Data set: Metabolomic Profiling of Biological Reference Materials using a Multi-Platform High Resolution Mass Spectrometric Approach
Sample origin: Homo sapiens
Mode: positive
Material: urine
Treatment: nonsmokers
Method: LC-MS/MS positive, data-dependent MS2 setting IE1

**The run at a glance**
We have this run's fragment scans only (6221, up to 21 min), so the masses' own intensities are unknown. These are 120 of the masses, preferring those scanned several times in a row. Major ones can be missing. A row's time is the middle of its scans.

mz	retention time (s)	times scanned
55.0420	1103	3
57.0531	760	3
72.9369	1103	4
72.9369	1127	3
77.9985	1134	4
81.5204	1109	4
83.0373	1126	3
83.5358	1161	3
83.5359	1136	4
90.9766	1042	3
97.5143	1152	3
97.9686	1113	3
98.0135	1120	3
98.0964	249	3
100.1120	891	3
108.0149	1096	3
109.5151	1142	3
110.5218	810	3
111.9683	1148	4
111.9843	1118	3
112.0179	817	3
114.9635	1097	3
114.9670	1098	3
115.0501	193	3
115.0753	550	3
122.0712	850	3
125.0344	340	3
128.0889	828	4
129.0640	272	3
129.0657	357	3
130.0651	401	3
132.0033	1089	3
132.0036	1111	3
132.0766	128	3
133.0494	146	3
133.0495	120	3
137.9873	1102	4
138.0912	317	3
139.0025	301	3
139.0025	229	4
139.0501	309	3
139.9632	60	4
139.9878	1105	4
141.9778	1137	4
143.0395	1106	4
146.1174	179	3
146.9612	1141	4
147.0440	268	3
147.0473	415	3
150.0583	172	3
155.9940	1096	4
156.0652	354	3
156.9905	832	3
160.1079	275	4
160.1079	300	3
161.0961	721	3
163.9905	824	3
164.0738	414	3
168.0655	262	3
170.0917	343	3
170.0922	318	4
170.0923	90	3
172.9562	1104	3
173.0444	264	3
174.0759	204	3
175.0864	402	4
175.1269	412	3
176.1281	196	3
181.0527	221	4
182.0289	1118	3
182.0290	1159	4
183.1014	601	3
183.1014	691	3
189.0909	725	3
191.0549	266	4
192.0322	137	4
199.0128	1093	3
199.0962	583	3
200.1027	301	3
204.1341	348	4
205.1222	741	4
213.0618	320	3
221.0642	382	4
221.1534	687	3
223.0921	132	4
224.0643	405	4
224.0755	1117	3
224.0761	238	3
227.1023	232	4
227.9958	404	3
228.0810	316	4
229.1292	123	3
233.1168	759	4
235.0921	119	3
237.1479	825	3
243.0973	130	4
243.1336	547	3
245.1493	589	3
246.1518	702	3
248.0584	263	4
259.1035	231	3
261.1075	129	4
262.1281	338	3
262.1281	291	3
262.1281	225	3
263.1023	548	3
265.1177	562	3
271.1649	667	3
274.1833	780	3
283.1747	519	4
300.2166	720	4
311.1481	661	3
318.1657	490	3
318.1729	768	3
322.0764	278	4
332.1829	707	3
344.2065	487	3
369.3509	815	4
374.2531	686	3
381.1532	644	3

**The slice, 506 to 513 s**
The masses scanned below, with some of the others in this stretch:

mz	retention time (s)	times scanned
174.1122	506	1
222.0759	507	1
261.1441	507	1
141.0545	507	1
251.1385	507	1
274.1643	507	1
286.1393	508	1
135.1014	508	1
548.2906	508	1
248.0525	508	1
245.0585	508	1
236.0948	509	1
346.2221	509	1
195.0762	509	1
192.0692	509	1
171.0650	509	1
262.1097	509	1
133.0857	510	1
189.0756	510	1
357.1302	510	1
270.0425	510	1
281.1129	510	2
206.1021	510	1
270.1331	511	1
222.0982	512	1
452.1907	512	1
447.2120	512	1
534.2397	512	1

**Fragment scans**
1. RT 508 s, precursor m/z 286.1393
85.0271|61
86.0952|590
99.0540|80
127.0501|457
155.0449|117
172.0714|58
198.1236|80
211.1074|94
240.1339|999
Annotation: Likely formula C12H19N3O5 ([M+H]+, ion C12H20N3O5+). Confidence 0.72. Class: Carboxylic acids and derivatives.
Peak assignments: 240.1339 C11H18N3O3+ loss of CH2O2 | 211.1074 C10H15N2O3+ loss of C2H5NO2 | 198.1236 C9H16N3O2+ loss of C3H4O3 | 172.0714 C6H10N3O3+ | 155.0449 C6H7N2O3+ | 127.0501 C5H7N2O2+

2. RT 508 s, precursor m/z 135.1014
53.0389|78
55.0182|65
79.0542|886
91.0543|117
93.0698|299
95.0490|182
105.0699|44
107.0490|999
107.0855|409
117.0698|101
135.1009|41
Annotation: Ion formula probably C6H15O3+.

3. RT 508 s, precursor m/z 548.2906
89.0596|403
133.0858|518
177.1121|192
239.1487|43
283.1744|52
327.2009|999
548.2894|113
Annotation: Tentative formulas, best first: C22H46NO14+, score 0.72. If right, neutral C22H42O14, [M+NH4]+. Assuming C22H46NO14+: fragment formulas: 327.2009 C14H31O8+, 283.1744 C12H27O7+, 239.1487 C10H23O6+, 177.1121 C8H17O4+, 133.0858 C6H13O3+, 89.0596 C4H9O2+. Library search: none.

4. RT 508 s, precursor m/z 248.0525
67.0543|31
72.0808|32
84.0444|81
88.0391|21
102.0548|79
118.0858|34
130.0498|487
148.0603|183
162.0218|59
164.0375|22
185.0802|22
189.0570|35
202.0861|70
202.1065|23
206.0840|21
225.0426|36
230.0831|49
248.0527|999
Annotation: Likely formula C10H11NO5 ([M+Na]+, ion C10H11NNaO5+). Confidence 0.87. Class: Carboxylic acids and derivatives. Another ion of the same compound would help confirm this.
Peak assignments: 248.0527 C10H11NNaO5+ precursor | 130.0498 C5H8NO3+ | 102.0548 C4H8NO2+ | 88.0391 C3H6NO2+ | 84.0444 C4H6NO+ | 67.0543 C5H7+

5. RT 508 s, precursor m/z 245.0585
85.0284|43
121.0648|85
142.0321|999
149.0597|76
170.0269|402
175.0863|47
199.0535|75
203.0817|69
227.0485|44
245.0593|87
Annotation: Likely formula C9H12N2O4S ([M+H]+, ion C9H13N2O4S+). Confidence 0.82. Class: Carboxylic acids and derivatives. This scan alone may not settle the call.
Peak assignments: 245.0593 C9H13N2O4S+ precursor | 227.0485 C9H11N2O3S+ loss of H2O | 199.0535 C8H11N2O2S+ loss of CH2O2 | 170.0269 C7H8NO2S+ loss of C2H5NO2 | 149.0597 C9H9O2+ loss of H4N2O2S | 142.0321 C6H8NOS+ | 121.0648 C8H9O+ | 85.0284 C4H5O2+
Possible structures for C9H12N2O4S [M+H]+ (probability): 0.11 O=C(O)CNC(=O)C1CSC2CCC(=O)N21 (in silico) | 0.05 Cc1sc(=O)n(CC(=O)NCC(=O)O)c1C | 0.84 other

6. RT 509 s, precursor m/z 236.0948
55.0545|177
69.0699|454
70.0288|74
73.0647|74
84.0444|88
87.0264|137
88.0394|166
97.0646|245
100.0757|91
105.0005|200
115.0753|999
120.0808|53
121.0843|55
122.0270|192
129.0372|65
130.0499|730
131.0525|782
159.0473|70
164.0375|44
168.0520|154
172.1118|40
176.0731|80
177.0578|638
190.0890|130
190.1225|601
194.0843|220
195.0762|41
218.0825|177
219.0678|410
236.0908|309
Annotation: Likely formula C9H17NO4S ([M+H]+, ion C9H18NO4S+). Confidence 0.96. Class: Carboxylic acids and derivatives.
Peak assignments: 219.0678 C9H15O4S+ loss of NH3 | 194.0843 C7H16NO3S+ loss of C2H2O | 190.0890 C8H16NO2S+ loss of CH2O2 | 177.0578 C7H13O3S+ loss of C2H5NO | 176.0731 C7H14NO2S+ loss of C2H4O2 | 164.0375 C5H10NO3S+ loss of C4H8O | 159.0473 C7H11O2S+ loss of C2H7NO2 | 131.0525 C6H11OS+ | 130.0499 C5H8NO3+ | 129.0372 C6H9OS+ | 122.0270 C3H8NO2S+ | 120.0808 C8H10N+ | 115.0753 C6H11O2+ | 105.0005 C3H5O2S+ | 100.0757 C5H10NO+ | 97.0646 C6H9O+ | 88.0394 C3H6NO2+ | 87.0264 C4H7S+ | 84.0444 C4H6NO+ | 73.0647 C4H9O+ | 70.0288 C3H4NO+ | 69.0699 C5H9+ | 55.0545 C4H7+
Possible structures for C9H17NO4S [M+H]+ (probability): 0.38 6-(2-amino-2-carboxyethyl)sulfanylhexanoic acid, NC(CSCCCCCC(=O)O)C(=O)O | 0.62 other

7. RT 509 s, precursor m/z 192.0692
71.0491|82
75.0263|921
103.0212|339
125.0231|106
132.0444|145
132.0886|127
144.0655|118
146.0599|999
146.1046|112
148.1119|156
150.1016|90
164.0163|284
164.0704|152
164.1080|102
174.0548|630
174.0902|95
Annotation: Mass differences fit CH4S to 144.0655. By mass alone: 144.0655 C6H10NO3+, 71.0491 C4H7O+. No formula scored well. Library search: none.

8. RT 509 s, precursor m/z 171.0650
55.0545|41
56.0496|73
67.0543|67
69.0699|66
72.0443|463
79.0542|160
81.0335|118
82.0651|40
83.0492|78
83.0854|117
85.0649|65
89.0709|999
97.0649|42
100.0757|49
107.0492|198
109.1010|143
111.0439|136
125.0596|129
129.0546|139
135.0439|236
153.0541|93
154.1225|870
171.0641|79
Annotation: Likely formula C8H10O4 ([M+H]+, ion C8H11O4+). Much of the strong signal is not assigned to this ion.

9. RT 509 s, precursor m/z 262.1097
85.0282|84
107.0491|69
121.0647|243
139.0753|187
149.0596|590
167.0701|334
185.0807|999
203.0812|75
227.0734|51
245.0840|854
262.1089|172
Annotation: Mass differences fit NH3 to 245.0840. Tentative formulas, best first: C11H20NO4S+, score 0.69. Assuming C11H20NO4S+: assigned product ions: 245.0840 C11H17O4S+, 227.0734 C11H15O3S+, 185.0807 C9H13O4+, 167.0701 C9H11O3+, 149.0596 C9H9O2+, 139.0753 C8H11O2+, 121.0647 C8H9O+, 107.0491 C7H7O+, 85.0282 C4H5O2+. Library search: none.

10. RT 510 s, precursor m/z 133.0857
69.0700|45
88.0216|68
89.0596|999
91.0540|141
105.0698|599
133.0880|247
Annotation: Composition C6H13O3+; not identified further. Confidence 0.99.
Peak assignments: 89.0596 C4H9O2+ loss of C2H4O | 69.0700 C5H9+ loss of CH2O2 + H2O

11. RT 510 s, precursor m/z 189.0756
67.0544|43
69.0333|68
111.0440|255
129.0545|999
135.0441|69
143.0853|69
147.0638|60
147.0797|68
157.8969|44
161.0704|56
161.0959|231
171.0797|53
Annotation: Ion formula probably C8H13O5+. Confidence 0.57.
Peak assignments: 135.0441 C8H7O2+ loss of 3 H2O | 129.0545 C6H9O3+ loss of C2H4O2 | 111.0440 C6H7O2+ loss of C2H6O3 | 69.0333 C4H5O+ | 67.0544 C5H7+

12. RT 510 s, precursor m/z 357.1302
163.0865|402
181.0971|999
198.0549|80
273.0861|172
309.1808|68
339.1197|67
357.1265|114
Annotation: No formula scored well. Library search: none.

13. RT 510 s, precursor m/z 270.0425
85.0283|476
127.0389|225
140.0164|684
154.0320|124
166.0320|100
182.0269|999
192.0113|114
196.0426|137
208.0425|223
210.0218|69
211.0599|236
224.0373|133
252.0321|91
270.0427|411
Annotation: Tentatively 3-(5-acetamido-2-hydroxyphenyl)sulfanyl-2-oxopropanoic acid, CC(=O)Nc1ccc(O)c(SCC(=O)C(=O)O)c1 (C11H11NO5S, [M+H]+). Confidence 0.52. Class: Benzene and substituted derivatives.
Peak assignments: 270.0427 C11H12NO5S+ precursor | 252.0321 C11H10NO4S+ loss of H2O | 224.0373 C10H10NO3S+ loss of CH2O2 | 211.0599 C10H11O5+ loss of CHNS | 210.0218 C9H8NO3S+ loss of C2H4O2 | 208.0425 C10H10NO2S+ loss of CH2O3 | 196.0426 C9H10NO2S+ loss of C2H2O3 | 192.0113 C9H6NO2S+ loss of C2H6O3 | 182.0269 C8H8NO2S+ loss of C3H4O3 | 166.0320 C8H8NOS+ | 154.0320 C7H8NOS+ | 140.0164 C6H6NOS+ | 127.0389 C6H7O3+ | 85.0283 C4H5O2+
Possible structures for C11H11NO5S [M+H]+ (probability): 0.52 3-(5-acetamido-2-hydroxyphenyl)sulfanyl-2-oxopropanoic acid, CC(=O)Nc1ccc(O)c(SCC(=O)C(=O)O)c1 | 0.48 other

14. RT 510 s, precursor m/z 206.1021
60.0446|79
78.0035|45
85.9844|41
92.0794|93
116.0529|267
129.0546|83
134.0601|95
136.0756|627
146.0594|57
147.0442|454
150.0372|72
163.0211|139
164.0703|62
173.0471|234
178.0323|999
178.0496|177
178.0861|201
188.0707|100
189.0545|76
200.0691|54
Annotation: Ion formula probably C8H16NO5+. Another ion of the same compound would help confirm this.

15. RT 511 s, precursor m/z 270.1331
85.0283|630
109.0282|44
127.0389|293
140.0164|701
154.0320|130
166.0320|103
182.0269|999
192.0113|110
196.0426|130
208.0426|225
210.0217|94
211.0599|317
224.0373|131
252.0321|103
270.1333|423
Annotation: Ion formula probably C13H20NO5+. Much of the strong signal is not assigned to this ion.

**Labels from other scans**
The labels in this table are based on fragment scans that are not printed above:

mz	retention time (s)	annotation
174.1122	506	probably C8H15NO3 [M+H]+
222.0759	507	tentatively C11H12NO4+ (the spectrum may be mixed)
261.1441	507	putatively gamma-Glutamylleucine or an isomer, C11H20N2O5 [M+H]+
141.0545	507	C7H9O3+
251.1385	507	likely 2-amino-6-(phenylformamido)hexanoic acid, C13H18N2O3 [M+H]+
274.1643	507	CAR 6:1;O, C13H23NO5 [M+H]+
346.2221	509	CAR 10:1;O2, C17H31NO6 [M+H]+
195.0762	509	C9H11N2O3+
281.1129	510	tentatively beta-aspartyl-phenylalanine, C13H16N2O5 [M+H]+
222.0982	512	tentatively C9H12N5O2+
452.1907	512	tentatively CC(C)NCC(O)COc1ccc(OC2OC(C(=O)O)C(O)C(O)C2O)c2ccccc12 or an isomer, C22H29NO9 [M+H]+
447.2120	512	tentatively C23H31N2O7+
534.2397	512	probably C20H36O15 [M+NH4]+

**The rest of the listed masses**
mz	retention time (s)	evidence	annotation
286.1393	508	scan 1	probably C12H19N3O5 [M+H]+
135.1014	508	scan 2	tentatively C6H15O3+
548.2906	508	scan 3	unknown
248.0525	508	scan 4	probably C10H11NO5 [M+Na]+
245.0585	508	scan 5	probably C9H12N2O4S [M+H]+
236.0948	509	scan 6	probably C9H17NO4S [M+H]+
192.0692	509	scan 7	unknown
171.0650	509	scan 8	probably C8H10O4 [M+H]+ (the spectrum may be mixed)
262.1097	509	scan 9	unknown
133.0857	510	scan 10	C6H13O3+
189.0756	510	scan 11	tentatively C8H13O5+
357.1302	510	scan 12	unknown
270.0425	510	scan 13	tentatively 3-(5-acetamido-2-hydroxyphenyl)sulfanyl-2-oxopropanoic acid, C11H11NO5S [M+H]+
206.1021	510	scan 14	tentatively C8H16NO5+
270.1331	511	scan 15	tentatively C13H20NO5+ (the spectrum may be mixed)